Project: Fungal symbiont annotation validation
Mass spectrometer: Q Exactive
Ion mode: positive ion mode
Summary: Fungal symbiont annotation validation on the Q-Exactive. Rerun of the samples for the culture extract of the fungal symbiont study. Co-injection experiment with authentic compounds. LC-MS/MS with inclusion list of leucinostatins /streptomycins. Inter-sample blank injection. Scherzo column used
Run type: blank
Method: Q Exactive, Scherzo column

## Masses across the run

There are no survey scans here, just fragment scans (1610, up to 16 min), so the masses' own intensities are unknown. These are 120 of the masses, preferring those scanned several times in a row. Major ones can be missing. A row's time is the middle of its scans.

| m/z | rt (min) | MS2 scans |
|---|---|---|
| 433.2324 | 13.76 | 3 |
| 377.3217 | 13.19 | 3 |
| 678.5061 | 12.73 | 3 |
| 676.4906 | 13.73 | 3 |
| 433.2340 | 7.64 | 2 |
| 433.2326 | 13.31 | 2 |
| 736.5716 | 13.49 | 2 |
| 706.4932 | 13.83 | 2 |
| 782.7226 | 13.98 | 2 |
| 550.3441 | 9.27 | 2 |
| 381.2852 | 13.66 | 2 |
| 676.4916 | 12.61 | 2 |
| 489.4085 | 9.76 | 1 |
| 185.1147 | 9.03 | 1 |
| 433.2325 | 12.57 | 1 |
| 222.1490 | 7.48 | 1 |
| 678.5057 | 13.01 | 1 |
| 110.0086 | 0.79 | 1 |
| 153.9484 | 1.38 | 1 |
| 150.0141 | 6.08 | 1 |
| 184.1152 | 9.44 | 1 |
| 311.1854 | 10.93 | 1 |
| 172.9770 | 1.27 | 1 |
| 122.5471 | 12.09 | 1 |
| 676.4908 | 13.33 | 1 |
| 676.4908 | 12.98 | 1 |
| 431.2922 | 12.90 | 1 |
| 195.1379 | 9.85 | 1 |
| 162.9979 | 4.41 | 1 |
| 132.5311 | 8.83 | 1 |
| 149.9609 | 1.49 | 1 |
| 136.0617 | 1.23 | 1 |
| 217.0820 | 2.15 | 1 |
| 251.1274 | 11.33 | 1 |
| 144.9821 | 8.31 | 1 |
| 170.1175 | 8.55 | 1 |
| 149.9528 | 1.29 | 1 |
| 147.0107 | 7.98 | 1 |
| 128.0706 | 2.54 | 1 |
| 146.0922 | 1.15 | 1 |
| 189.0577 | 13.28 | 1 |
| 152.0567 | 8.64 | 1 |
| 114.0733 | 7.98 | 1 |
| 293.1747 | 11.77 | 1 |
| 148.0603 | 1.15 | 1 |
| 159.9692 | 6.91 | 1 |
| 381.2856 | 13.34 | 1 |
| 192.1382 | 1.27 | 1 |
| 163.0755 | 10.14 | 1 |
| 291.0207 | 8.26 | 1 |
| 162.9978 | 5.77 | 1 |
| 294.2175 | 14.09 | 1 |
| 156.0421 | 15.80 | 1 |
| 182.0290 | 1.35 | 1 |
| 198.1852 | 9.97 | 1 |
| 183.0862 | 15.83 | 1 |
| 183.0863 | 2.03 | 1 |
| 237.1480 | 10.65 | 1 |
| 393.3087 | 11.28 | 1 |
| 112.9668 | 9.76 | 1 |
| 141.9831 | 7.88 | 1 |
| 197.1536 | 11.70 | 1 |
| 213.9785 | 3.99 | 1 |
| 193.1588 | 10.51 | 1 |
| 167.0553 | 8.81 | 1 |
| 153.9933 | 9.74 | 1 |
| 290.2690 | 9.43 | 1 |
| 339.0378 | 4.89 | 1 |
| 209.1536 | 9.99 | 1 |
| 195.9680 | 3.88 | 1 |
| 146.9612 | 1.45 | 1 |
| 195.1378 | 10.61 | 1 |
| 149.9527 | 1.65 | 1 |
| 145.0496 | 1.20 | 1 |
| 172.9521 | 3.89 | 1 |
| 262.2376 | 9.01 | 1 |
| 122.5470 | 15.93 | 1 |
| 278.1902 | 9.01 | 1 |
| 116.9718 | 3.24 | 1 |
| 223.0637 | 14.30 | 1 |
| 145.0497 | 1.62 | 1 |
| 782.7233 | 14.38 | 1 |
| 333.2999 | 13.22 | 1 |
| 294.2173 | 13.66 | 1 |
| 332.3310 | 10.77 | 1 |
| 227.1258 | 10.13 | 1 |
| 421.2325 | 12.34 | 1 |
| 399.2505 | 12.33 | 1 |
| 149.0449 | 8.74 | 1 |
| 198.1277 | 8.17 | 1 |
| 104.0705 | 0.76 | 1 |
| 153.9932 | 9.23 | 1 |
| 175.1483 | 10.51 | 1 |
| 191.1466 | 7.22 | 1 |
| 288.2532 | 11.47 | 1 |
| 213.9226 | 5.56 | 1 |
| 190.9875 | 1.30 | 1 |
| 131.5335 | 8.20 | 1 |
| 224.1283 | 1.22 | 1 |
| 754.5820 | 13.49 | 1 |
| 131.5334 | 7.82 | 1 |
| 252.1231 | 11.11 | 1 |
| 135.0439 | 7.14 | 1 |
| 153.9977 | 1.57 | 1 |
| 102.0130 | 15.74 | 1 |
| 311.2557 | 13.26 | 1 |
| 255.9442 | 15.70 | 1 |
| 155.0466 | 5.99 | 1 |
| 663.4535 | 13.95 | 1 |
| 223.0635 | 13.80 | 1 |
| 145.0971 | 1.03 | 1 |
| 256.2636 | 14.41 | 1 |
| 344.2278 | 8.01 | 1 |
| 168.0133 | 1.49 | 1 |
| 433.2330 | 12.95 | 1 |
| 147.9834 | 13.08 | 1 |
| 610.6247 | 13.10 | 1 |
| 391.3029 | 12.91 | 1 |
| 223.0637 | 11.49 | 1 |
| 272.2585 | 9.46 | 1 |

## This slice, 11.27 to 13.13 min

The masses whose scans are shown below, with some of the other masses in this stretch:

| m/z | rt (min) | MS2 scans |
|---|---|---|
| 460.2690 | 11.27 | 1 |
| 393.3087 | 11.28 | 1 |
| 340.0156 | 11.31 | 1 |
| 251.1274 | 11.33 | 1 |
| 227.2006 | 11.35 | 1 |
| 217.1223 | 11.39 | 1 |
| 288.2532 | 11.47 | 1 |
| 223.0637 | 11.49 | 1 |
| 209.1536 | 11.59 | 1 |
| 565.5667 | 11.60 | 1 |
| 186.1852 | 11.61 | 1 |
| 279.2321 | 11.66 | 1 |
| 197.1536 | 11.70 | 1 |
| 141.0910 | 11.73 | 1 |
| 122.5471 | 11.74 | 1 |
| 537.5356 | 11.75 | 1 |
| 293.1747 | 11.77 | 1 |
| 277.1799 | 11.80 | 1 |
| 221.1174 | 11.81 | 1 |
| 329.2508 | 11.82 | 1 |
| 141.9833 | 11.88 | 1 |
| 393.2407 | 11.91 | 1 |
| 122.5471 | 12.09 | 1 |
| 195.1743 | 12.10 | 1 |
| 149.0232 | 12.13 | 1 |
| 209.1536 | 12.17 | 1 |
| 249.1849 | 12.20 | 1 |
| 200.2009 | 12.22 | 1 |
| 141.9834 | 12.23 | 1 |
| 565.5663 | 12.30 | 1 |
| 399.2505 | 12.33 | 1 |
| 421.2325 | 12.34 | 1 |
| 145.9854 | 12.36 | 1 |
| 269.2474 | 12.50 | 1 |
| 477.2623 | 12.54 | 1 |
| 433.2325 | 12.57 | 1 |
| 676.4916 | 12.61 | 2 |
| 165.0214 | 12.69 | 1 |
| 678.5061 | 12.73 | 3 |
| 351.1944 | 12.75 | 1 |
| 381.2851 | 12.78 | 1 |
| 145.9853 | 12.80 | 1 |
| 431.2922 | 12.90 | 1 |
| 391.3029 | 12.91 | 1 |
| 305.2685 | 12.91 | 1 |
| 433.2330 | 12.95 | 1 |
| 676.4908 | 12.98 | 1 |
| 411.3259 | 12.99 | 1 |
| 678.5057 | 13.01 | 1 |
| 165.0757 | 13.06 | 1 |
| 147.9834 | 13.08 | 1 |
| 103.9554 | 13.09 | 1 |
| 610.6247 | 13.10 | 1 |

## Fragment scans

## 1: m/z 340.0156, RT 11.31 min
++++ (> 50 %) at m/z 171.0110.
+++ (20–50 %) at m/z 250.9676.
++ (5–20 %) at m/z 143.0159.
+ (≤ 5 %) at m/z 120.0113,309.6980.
Candidate ion formulas, none certain: C10H14NO8S2+, score 0.43; C13H11ClN3O4S+, score 0.08.

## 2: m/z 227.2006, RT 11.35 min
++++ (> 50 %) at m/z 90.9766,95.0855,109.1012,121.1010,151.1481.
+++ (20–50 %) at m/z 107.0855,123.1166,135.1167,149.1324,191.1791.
Likely formula C14H26O2 ([M+H]+, ion C14H27O2+).
Peak assignments: 95.0855 C7H11+ | 107.0855 C8H11+ | 109.1012 C8H13+ | 121.1010 C9H13+ | 123.1166 C9H15+ | 149.1324 C11H17+ | 151.1481 C11H19+ | 191.1791 C14H23+

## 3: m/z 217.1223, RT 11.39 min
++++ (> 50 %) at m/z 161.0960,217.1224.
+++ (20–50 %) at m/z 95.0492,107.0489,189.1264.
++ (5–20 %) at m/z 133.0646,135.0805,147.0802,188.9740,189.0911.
Composition C14H17O2+; not identified further.
Peak assignments: 95.0492 C6H7O+ | 107.0489 C7H7O+ | 133.0646 C9H9O+ | 135.0805 C9H11O+ | 147.0802 C10H11O+ | 161.0960 C11H13O+ | 189.0911 C12H13O2+ | 189.1264 C13H17O+ | 217.1224 precursor

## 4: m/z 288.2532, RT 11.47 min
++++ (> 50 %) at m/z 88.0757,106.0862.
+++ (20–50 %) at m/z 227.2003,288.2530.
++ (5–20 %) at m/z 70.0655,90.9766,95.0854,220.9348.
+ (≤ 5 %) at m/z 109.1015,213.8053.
Lauryl diethanolamide, C16H33NO3, [M+H]+, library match (level 2). SMILES CCCCCCCCCCCC(=O)N(CCO)CCO The spectrum does not place double bonds or branches. Belongs to Lipids and lipid-like molecules > Fatty Acyls.
Peak assignments: 70.0655 C4H8N+ | 88.0757 C4H10NO+ | 95.0854 C7H11+ | 106.0862 C4H12NO2+ | 109.1015 C8H13+ | 227.2003 C14H27O2+ | 288.2530 precursor

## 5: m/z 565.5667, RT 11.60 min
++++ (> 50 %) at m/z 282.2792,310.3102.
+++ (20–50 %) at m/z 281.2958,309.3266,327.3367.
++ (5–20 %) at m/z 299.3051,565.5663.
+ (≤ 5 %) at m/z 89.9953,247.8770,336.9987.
Likely N-[2-(hexadecanoylamino)ethyl]octadecanamide, CCCCCCCCCCCCCCCCCC(=O)NCCNC(=O)CCCCCCCCCCCCCCC or a close isomer (C36H72N2O2, [M+H]+). Likely class: Fatty Acyls.
Peak assignments: 281.2958 C18H37N2+ | 282.2792 C18H36NO+ | 299.3051 C18H39N2O+ | 309.3266 C20H41N2+ | 310.3102 C20H40NO+ | 327.3367 C20H43N2O+ | 565.5663 precursor

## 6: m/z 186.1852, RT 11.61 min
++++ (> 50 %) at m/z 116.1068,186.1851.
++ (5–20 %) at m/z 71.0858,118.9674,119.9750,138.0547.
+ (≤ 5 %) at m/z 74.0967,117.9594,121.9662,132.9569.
Likely formula C11H23NO ([M+H]+, ion C11H24NO+). This scan alone may not settle the call.
Peak assignments: 71.0858 C5H11+ | 74.0967 C4H12N+ | 116.1068 C6H14NO+ | 186.1851 precursor
Structure candidates for C11H23NO [M+H]+, most likely first: CCC(C)CNC(=O)C(C)C(C)C (in silico) 13% | 3-methyl-N-(2-methylbutyl)pentanamide, CCC(C)CNC(=O)CC(C)CC 4% | N-[(2S)-2-methylbutyl]hexanamide, CCCCCC(=O)NCC(C)CC 3% | N-pentylhexanamide, CCCCCNC(=O)CCCCC 3% | other 77%

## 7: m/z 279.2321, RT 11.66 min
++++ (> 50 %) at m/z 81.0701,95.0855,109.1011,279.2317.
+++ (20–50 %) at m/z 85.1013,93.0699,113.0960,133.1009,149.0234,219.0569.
Composition C18H31O2+; not identified further.
Peak assignments: 81.0701 C6H9+ | 85.1013 C6H13+ | 93.0699 C7H9+ | 95.0855 C7H11+ | 109.1011 C8H13+ | 113.0960 C7H13O+ | 133.1009 C10H13+ | 279.2317 precursor

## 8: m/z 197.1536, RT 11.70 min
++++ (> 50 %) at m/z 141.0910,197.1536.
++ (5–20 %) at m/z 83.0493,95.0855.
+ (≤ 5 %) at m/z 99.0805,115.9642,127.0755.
Composition C12H21O2+; not identified further.
Peak assignments: 83.0493 C5H7O+ | 95.0855 C7H11+ | 127.0755 C7H11O2+ | 141.0910 C8H13O2+ | 197.1536 precursor

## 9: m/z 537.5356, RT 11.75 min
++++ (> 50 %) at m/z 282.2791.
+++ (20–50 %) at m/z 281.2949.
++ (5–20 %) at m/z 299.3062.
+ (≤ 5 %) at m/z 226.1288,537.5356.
Likely N-[2-(hexadecanoylamino)ethyl]hexadecanamide, CCCCCCCCCCCCCCCC(=O)NCCNC(=O)CCCCCCCCCCCCCCC or a close isomer (C34H68N2O2, [M+H]+). Likely class: Fatty Acyls.
Peak assignments: 281.2949 C18H37N2+ | 282.2791 C18H36NO+ | 299.3062 C18H39N2O+ | 537.5356 precursor

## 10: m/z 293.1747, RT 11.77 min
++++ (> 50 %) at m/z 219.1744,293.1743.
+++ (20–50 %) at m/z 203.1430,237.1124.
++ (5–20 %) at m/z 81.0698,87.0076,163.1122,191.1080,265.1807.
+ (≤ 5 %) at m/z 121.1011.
Likely formula C17H24O4 ([M+H]+, ion C17H25O4+).
Peak assignments: 81.0698 C6H9+ | 87.0076 C3H3O3+ | 121.1011 C9H13+ | 163.1122 C11H15O+ | 203.1430 C14H19O+ | 219.1744 C15H23O+ | 237.1124 C13H17O4+ | 265.1807 C16H25O3+ | 293.1743 precursor
Structure candidates for C17H24O4 [M+H]+, most likely first: 3-(3,5-ditert-butyl-4-hydroxyphenyl)-2-oxopropanoic acid, CC(C)(C)c1cc(CC(=O)C(=O)O)cc(C(C)(C)C)c1O 48% | other 52%

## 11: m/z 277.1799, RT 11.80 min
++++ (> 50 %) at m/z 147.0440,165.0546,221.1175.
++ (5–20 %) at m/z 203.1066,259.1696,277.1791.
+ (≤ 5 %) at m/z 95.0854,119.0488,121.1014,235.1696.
Composition C17H25O3+; not identified further. Likely class: Cinnamic acids and derivatives.
Peak assignments: 95.0854 C7H11+ | 119.0488 C8H7O+ | 147.0440 C9H7O2+ | 165.0546 C9H9O3+ | 203.1066 C13H15O2+ | 221.1175 C13H17O3+ | 235.1696 C15H23O2+ | 259.1696 C17H23O2+ | 277.1791 precursor

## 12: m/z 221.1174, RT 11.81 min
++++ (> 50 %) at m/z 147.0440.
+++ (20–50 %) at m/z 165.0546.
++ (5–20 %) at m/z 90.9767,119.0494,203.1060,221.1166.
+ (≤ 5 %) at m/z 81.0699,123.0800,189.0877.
Composition C13H17O3+; not identified further.
Peak assignments: 119.0494 C8H7O+ | 147.0440 C9H7O2+ | 165.0546 C9H9O3+ | 203.1060 C13H15O2+ | 221.1166 precursor

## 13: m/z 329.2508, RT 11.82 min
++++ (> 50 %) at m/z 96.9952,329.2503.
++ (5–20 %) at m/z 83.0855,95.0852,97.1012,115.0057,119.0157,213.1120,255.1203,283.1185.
Not annotated.

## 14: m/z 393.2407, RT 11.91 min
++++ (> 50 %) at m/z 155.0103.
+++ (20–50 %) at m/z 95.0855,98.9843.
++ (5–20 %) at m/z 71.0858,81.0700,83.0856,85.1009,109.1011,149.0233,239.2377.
Composition C19H38O6P+; not identified further. Likely class: Glycerophospholipids.
Peak assignments: 71.0858 C5H11+ | 81.0700 C6H9+ | 83.0856 C6H11+ | 85.1009 C6H13+ | 95.0855 C7H11+ | 98.9843 H4O4P+ | 109.1011 C8H13+ | 149.0233 C8H5O3+ | 155.0103 C3H8O5P+ | 239.2377 C16H31O+

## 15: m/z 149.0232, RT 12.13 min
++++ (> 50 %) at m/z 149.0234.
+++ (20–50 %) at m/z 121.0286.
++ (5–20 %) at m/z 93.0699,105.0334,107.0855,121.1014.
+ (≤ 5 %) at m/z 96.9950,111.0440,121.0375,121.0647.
Composition C8H5O3+; not identified further.
Peak assignments: 105.0334 C7H5O+ | 121.0286 C7H5O2+ | 149.0234 precursor

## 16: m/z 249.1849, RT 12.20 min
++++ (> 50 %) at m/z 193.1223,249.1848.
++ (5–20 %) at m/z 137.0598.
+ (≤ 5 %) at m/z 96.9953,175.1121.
Composition C16H25O2+; not identified further.
Peak assignments: 137.0598 C8H9O2+ | 193.1223 C12H17O2+ | 249.1848 precursor

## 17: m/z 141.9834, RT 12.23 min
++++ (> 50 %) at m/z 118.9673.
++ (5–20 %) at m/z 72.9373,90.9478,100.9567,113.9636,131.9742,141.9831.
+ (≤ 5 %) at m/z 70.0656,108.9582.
Likely inorganic or metal-containing ion.

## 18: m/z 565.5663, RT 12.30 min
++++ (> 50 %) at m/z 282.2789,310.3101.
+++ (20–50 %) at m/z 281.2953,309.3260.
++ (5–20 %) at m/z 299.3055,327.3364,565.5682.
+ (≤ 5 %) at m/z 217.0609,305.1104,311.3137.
Likely N-[2-(hexadecanoylamino)ethyl]octadecanamide, CCCCCCCCCCCCCCCCCC(=O)NCCNC(=O)CCCCCCCCCCCCCCC or a close isomer (C36H72N2O2, [M+H]+). Likely class: Fatty Acyls.
Peak assignments: 281.2953 C18H37N2+ | 282.2789 C18H36NO+ | 299.3055 C18H39N2O+ | 309.3260 C20H41N2+ | 310.3101 C20H40NO+ | 327.3364 C20H43N2O+ | 565.5682 precursor

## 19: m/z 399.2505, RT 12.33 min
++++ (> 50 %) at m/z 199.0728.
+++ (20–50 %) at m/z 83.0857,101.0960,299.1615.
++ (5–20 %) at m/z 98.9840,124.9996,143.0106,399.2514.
C18H39O7P, seen as [M+H]+. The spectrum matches Tri(butoxyethyl)phosphate, CCCCOCCOP(=O)(OCCOCCCC)OCCOCCCC (MSI level 2). Class: Organic acids and derivatives / Organic phosphoric acids and derivatives.
Peak assignments: 83.0857 C6H11+ | 98.9840 H4O4P+ | 101.0960 C6H13O+ | 124.9996 C2H6O4P+ | 143.0106 C2H8O5P+ | 199.0728 C6H16O5P+ | 299.1615 C12H28O6P+ | 399.2514 precursor

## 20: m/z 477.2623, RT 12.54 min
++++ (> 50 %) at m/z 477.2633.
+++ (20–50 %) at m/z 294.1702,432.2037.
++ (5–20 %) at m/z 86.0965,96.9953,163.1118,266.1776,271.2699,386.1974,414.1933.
Mass differences fit C2H7N to 432.2037.

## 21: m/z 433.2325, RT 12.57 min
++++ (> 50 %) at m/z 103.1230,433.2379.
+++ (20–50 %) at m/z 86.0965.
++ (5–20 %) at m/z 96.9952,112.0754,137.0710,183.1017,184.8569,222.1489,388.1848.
Unknown.

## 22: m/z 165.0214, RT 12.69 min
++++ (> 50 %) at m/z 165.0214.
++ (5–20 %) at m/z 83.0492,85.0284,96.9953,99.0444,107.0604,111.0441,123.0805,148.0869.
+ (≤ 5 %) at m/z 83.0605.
Unassigned.

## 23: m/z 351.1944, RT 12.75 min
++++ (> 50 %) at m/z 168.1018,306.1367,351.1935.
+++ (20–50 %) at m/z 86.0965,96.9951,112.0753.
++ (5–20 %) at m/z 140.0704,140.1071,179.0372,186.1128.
Mass differences fit C2H7N to 306.1367. Candidate ion formulas, none certain: C15H31N2O5S+, score 0.09.

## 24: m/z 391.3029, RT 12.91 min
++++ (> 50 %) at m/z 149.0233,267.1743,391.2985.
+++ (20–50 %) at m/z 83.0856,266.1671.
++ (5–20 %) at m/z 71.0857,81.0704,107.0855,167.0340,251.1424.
No confident match or formula.

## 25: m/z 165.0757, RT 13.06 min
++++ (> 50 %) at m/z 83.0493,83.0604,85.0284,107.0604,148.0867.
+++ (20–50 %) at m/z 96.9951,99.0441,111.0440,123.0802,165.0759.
Likely formula C6H12O5 ([M+H]+, ion C6H13O5+).

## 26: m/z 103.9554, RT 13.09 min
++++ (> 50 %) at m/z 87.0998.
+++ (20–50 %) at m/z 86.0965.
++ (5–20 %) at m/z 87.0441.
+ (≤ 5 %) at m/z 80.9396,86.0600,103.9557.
No annotation.

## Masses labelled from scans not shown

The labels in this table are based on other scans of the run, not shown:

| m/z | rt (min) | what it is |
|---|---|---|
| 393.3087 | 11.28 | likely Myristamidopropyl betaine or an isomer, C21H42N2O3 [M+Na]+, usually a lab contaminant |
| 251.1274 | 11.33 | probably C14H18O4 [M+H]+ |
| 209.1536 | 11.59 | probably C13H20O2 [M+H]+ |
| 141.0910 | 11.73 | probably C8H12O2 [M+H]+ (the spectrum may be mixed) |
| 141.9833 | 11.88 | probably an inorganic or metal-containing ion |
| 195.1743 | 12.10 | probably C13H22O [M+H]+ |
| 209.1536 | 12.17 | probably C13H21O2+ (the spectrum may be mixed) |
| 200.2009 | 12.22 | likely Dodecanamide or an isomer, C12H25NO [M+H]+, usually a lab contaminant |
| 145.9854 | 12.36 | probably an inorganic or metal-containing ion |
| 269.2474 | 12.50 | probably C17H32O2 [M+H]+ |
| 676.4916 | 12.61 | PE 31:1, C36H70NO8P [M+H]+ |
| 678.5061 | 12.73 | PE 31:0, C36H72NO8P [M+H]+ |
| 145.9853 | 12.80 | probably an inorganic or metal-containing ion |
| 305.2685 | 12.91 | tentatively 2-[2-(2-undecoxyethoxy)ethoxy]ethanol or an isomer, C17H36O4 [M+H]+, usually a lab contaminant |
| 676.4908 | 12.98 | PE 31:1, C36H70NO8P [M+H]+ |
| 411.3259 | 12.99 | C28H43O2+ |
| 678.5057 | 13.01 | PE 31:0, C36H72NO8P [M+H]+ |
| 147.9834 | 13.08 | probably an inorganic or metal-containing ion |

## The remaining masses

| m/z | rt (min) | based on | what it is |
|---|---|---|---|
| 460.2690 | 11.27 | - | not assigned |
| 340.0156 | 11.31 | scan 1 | not assigned |
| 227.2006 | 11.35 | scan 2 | probably C14H26O2 [M+H]+ |
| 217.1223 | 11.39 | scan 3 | C14H17O2+ |
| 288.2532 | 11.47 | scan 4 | putatively Lauryl diethanolamide or an isomer, C16H33NO3 [M+H]+, usually a lab contaminant |
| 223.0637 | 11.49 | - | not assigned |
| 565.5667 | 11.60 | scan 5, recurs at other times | likely N-[2-(hexadecanoylamino)ethyl]octadecanamide or an isomer, C36H72N2O2 [M+H]+, usually a lab contaminant (perhaps background, or a peak's tail) |
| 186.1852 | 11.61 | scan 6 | probably C11H23NO [M+H]+ |
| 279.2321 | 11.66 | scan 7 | C18H31O2+ |
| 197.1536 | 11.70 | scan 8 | C12H21O2+ |
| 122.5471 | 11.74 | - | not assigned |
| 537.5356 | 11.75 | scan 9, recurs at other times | likely N-[2-(hexadecanoylamino)ethyl]hexadecanamide or an isomer, C34H68N2O2 [M+H]+, usually a lab contaminant (perhaps background, or a peak's tail) |
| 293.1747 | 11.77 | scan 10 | probably C17H24O4 [M+H]+ |
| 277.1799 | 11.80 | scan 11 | C17H25O3+ |
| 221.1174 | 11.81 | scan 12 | C13H17O3+ |
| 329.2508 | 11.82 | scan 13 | not assigned |
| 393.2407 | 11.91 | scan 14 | C19H38O6P+ |
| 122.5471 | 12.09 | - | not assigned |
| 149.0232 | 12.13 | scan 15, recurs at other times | C8H5O3+ (perhaps background, or a peak's tail) |
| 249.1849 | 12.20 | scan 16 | C16H25O2+ |
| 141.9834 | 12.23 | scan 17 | probably an inorganic or metal-containing ion |
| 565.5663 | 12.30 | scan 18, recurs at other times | likely N-[2-(hexadecanoylamino)ethyl]octadecanamide or an isomer, C36H72N2O2 [M+H]+, usually a lab contaminant (perhaps background, or a peak's tail) |
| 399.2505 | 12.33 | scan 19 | putatively Tri(butoxyethyl)phosphate, C18H39O7P [M+H]+, usually a lab contaminant |
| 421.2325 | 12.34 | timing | probably [M+Na]+ of the molecule that gives 399.2505 (putatively Tri(butoxyethyl)phosphate), usually a lab contaminant |
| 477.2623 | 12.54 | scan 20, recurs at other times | not assigned (perhaps background, or a peak's tail) |
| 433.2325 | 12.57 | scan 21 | not assigned |
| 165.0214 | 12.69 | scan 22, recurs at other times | not assigned (perhaps background, or a peak's tail) |
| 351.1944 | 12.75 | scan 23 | not assigned |
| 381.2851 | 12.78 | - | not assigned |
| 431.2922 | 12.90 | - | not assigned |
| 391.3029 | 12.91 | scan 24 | not assigned |
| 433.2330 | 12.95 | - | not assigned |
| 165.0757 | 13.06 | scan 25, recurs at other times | probably C6H12O5 [M+H]+ (perhaps background, or a peak's tail) |
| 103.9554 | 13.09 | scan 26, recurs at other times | not assigned (perhaps background, or a peak's tail) |
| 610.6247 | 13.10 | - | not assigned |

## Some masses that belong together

- At 12.33 min, 2 masses probably come from one molecule, putatively Tri(butoxyethyl)phosphate (C18H39O7P), usually a lab contaminant: 399.2505 [M+H]+ and 421.2325 [M+Na]+.